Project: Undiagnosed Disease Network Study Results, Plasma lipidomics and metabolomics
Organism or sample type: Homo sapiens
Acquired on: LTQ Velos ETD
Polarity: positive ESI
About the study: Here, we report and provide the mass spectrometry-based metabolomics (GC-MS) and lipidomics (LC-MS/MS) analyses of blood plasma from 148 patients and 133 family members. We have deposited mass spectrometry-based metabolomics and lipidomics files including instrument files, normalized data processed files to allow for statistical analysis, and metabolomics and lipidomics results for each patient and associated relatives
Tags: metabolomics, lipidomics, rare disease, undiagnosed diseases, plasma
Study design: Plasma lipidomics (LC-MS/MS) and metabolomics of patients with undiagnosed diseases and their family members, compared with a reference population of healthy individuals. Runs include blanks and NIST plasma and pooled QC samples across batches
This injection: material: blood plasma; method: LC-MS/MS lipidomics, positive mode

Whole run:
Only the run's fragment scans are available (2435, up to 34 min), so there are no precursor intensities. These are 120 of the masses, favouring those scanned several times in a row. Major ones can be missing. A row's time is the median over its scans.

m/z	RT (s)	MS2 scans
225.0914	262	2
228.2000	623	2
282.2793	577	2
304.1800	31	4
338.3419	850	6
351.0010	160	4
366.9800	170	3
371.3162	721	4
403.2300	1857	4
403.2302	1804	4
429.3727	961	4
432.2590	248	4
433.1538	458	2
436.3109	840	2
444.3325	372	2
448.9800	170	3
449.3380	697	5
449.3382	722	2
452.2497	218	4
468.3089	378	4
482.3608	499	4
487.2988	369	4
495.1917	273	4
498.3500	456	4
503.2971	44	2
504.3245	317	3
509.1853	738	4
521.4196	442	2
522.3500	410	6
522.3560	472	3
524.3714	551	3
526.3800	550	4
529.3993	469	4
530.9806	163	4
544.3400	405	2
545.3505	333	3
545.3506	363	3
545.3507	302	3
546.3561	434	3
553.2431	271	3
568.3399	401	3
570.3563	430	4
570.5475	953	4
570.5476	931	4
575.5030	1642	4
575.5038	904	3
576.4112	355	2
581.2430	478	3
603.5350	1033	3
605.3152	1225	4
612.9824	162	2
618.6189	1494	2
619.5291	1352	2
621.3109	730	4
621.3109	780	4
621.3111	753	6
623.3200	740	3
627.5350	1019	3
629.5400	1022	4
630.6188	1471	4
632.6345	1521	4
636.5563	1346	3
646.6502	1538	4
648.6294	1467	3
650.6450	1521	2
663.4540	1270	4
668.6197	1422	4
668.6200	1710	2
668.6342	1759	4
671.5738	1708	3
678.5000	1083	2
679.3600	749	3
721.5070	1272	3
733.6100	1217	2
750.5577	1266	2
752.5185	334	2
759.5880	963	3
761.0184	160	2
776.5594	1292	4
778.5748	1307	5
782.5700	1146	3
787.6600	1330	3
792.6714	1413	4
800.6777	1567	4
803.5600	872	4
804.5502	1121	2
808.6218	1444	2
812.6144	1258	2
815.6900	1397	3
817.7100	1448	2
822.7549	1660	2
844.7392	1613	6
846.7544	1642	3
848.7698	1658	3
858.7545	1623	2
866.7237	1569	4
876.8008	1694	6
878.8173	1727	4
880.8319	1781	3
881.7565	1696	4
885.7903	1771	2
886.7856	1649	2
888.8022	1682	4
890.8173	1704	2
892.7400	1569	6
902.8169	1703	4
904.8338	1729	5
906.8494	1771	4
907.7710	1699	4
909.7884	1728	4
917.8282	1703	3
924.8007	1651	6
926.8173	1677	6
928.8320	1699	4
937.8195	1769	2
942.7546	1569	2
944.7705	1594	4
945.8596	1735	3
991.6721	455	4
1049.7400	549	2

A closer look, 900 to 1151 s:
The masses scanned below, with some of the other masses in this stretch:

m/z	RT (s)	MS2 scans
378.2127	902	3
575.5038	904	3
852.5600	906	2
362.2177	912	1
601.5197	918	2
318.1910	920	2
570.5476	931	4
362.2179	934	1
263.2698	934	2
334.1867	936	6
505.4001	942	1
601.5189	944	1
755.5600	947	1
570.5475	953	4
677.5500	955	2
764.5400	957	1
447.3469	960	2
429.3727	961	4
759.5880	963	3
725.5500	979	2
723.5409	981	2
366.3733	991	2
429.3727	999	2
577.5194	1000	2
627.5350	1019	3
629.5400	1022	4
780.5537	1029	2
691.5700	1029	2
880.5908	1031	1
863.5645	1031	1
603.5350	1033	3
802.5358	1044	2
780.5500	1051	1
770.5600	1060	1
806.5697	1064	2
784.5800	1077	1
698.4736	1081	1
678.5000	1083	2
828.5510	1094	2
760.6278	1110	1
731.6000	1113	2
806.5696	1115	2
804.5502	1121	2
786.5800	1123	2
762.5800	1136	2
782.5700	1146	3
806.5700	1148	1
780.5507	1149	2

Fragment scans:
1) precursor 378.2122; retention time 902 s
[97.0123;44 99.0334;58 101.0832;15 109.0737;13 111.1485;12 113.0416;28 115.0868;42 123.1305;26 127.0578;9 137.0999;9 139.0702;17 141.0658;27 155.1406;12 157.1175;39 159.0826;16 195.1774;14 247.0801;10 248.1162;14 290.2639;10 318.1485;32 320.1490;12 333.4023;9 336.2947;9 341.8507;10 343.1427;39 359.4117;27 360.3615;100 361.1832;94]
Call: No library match. Formula: undetermined. Low-mass fragments fit 141.0658 C6H9N2O2+, 115.0868 C5H11N2O+.

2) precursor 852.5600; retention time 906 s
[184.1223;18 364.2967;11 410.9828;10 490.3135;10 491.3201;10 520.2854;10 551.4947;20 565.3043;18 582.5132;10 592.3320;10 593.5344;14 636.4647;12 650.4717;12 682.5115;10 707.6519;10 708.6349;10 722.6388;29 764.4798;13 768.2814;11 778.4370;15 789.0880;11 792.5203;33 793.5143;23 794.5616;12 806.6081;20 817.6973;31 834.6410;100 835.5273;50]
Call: Ion formula probably C43H83NO13P+. Another ion of the same compound would help confirm this.

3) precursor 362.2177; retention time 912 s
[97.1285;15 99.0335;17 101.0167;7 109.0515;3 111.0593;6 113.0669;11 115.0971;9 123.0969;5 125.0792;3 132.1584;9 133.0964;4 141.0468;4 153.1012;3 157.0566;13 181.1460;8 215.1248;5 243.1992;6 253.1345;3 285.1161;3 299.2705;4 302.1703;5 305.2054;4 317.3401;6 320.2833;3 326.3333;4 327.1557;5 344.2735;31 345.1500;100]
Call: Ion formula probably C17H32NO7+. This scan alone may not settle the call.

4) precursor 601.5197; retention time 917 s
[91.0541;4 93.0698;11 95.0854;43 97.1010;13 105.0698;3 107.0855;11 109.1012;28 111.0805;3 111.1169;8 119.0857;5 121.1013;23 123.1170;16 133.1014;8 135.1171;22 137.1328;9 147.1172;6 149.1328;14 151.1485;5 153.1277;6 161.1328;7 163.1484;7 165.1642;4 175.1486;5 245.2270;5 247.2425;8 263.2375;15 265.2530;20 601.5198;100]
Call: Ion C39H69O4+, likely [M+H-H2O]+ of C39H70O5; structure open. (p = 0.84).
Peak assignments: 91.0541: C7H7+ | 93.0698: C7H9+ | 95.0854: C7H11+ | 97.1010: C7H13+ | 105.0698: C8H9+ | 107.0855: C8H11+ | 109.1012: C8H13+ | 111.0805: C7H11O+ | 111.1169: C8H15+ | 119.0857: C9H11+ | 121.1013: C9H13+ | 123.1170: C9H15+ | 133.1014: C10H13+ | 135.1171: C10H15+ | 137.1328: C10H17+ | 147.1172: C11H15+ | 149.1328: C11H17+ | 151.1485: C11H19+ | 153.1277: C10H17O+ | 161.1328: C12H17+ | 163.1484: C12H19+ | 165.1642: C12H21+ | 175.1486: C13H19+ | 245.2270: C18H29+ | 247.2425: C18H31+ | 263.2375: C18H31O+ | 265.2530: C18H33O+ | 601.5198: C39H69O4+ (precursor)

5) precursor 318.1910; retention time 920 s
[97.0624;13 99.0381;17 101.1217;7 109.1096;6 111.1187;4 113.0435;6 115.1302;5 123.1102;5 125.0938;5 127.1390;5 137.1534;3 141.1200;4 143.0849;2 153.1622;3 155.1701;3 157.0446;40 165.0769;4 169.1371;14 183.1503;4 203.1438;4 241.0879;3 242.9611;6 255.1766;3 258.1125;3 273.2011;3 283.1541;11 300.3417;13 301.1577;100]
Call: Composition C15H28NO6+; not identified further. This scan alone may not settle the call. Some main peaks are unassigned, so the spectrum may be mixed.

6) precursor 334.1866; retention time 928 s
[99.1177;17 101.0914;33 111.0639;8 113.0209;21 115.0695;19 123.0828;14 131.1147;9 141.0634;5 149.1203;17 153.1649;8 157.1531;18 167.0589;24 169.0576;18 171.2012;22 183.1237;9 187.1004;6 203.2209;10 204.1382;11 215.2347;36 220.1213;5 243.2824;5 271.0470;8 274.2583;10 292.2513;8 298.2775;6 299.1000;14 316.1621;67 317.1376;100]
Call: Ion formula probably C15H28NO7+. This scan alone may not settle the call.

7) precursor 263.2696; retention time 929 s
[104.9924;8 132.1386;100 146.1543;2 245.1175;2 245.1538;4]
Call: Ion formula probably C14H35N2O2+. (p = 0.74).
Peak assignments: 132.1386: C7H18NO+

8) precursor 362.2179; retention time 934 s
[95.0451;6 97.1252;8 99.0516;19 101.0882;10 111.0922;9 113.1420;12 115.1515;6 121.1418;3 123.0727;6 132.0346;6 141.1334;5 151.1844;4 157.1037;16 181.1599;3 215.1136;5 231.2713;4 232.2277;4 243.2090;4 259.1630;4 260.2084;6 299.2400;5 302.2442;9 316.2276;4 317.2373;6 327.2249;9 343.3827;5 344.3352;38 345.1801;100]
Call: Composition C17H32NO7+; not identified further. This scan alone may not settle the call.

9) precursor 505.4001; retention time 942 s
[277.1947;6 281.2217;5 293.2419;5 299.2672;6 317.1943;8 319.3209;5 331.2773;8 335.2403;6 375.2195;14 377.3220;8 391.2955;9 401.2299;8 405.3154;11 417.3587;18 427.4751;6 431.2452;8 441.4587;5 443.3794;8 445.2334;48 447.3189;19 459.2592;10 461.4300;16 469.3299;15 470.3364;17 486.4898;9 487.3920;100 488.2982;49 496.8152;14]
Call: Ion formula probably C30H53N2O4+.

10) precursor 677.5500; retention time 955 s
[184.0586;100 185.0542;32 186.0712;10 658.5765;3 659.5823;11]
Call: Reads as inorganic or metal-containing ion. This scan alone may not settle the call. (p = 0.78)

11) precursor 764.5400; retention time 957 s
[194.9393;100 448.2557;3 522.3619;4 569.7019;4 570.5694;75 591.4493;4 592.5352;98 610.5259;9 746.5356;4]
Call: Ion formula probably C40H79NO10P+. This scan alone may not settle the call.

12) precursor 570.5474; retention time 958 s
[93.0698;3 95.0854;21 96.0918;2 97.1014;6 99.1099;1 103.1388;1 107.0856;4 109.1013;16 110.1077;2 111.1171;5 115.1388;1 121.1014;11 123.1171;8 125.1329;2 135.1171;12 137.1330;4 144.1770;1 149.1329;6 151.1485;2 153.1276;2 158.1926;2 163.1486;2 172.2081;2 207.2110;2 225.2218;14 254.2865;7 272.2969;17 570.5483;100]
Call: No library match. Formula: undetermined. Low-mass fragments fit 163.1486 C12H19+, 153.1276 C10H17O+, 151.1485 C11H19+, 149.1329 C11H17+, 137.1330 C10H17+, 135.1171 C10H15+, 125.1329 C9H17+, 123.1171 C9H15+, 121.1014 C9H13+, 111.1171 C8H15+, 109.1013 C8H13+, 107.0856 C8H11+, 97.1014 C7H13+, 95.0854 C7H11+, 93.0698 C7H9+.

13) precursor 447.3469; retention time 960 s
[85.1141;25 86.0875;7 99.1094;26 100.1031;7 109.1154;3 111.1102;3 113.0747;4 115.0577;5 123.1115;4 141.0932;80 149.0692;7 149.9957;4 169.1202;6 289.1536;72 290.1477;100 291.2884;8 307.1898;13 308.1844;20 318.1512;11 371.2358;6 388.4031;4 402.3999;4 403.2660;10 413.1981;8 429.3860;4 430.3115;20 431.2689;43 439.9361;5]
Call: Ion formula probably C28H47O4+. Some main peaks are unassigned, so the spectrum may be mixed.

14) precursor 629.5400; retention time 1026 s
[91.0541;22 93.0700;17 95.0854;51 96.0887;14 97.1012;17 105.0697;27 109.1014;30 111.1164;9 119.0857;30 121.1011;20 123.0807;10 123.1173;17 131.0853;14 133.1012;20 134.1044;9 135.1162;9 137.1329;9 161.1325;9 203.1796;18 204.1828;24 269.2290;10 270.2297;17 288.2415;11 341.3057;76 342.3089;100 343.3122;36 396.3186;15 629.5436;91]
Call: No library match. Formula: undetermined. Low-mass fragments fit 161.1325 C12H17+, 137.1329 C10H17+, 133.1012 C10H13+, 131.0853 C10H11+, 123.1173 C9H15+, 123.0807 C8H11O+, 121.1011 C9H13+, 119.0857 C9H11+, 111.1164 C8H15+, 109.1014 C8H13+, 105.0697 C8H9+, 97.1012 C7H13+, 95.0854 C7H11+, 93.0700 C7H9+, 91.0541 C7H7+. Commonly read as 91.0541 (benzyl or tropylium), though other structures fit.

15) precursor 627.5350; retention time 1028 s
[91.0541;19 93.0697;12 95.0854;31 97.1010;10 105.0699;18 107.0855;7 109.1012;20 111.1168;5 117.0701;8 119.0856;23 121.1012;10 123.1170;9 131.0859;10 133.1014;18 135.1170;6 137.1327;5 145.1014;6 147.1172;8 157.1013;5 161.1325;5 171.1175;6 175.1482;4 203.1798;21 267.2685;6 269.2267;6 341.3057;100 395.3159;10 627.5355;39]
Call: Ion formula probably C41H71O4+.
Peak assignments: 91.0541: C7H7+ | 93.0697: C7H9+ | 95.0854: C7H11+ | 97.1010: C7H13+ | 105.0699: C8H9+ | 107.0855: C8H11+ | 109.1012: C8H13+ | 111.1168: C8H15+ | 117.0701: C9H9+ | 119.0856: C9H11+ | 121.1012: C9H13+ | 123.1170: C9H15+ | 131.0859: C10H11+ | 133.1014: C10H13+ | 135.1170: C10H15+ | 137.1327: C10H17+ | 145.1014: C11H13+ | 147.1172: C11H15+ | 157.1013: C12H13+ | 161.1325: C12H17+ | 171.1175: C13H15+ | 203.1798: C15H23+ | 267.2685: C18H35O+ | 269.2267: C20H29+ | 341.3057: C21H41O3+ | 395.3159: C24H43O4+ | 627.5355: C41H71O4+ (precursor)

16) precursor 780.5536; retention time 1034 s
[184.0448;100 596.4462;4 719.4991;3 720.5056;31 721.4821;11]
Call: Ion formula probably C44H79NO8P+.

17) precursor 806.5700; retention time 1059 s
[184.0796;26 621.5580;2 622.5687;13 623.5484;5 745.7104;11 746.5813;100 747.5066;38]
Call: Ion formula probably C46H81NO8P+. This scan alone may not settle the call.

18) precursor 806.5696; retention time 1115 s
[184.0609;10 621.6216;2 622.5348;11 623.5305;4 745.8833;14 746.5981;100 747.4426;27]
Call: Ion formula probably C46H81NO8P+. This scan alone may not settle the call.

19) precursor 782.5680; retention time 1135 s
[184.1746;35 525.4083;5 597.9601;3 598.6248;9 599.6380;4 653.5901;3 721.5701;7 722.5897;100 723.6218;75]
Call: Ion formula probably C44H81NO8P+. This scan alone may not settle the call. Some main peaks are unassigned, so the spectrum may be mixed.

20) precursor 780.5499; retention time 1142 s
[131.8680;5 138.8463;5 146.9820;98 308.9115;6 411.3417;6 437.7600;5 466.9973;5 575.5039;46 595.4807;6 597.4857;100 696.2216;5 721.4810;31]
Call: Ion C42H80NNaO8P+, likely [M+Na]+ of C42H80NO8P; structure open. (p = 0.82). Likely class: Glycerophospholipids.
Peak assignments: 146.9820: C2H5NaO4P+ | 721.4810: C39H71NaO8P+ (loss of C3H9N)

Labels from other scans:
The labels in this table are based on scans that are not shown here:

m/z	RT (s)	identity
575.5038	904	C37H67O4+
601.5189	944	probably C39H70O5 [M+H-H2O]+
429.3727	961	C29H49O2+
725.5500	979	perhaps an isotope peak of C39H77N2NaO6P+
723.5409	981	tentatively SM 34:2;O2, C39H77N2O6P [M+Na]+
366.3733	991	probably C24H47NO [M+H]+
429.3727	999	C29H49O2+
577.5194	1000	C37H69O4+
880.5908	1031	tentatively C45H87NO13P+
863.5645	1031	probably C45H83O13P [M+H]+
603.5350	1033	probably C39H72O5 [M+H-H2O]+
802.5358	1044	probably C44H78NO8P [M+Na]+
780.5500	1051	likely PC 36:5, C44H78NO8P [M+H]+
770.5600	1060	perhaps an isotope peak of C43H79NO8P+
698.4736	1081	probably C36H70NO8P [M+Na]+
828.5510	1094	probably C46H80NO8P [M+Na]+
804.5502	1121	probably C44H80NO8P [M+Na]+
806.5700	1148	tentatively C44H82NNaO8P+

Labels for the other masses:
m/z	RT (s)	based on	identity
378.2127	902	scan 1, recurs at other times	not assigned (perhaps background, or a peak's tail)
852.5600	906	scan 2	tentatively C43H83NO13P+
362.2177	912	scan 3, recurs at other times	tentatively C17H32NO7+ (perhaps background, or a peak's tail)
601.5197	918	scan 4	probably C39H70O5 [M+H-H2O]+
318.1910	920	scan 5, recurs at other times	probably C15H28NO6+ (the spectrum may be mixed) (perhaps background, or a peak's tail)
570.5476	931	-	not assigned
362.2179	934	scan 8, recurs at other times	probably C17H32NO7+ (perhaps background, or a peak's tail)
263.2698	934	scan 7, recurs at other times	tentatively C14H35N2O2+ (perhaps background, or a peak's tail)
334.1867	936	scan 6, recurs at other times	tentatively C15H28NO7+ (perhaps background, or a peak's tail)
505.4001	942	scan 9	tentatively C30H53N2O4+
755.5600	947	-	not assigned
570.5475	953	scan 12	not assigned
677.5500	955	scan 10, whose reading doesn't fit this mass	not assigned
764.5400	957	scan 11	tentatively C40H79NO10P+
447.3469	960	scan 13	tentatively C28H47O4+ (the spectrum may be mixed)
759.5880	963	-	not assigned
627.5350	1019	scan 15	tentatively C41H71O4+
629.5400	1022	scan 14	not assigned
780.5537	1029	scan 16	tentatively C44H79NO8P+
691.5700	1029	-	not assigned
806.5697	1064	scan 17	tentatively C46H81NO8P+
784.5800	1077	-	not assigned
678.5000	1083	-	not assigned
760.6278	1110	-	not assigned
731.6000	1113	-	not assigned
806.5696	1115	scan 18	tentatively C46H81NO8P+
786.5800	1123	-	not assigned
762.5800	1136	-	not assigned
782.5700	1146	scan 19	tentatively C44H81NO8P+ (the spectrum may be mixed)
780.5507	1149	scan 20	probably C42H80NO8P [M+Na]+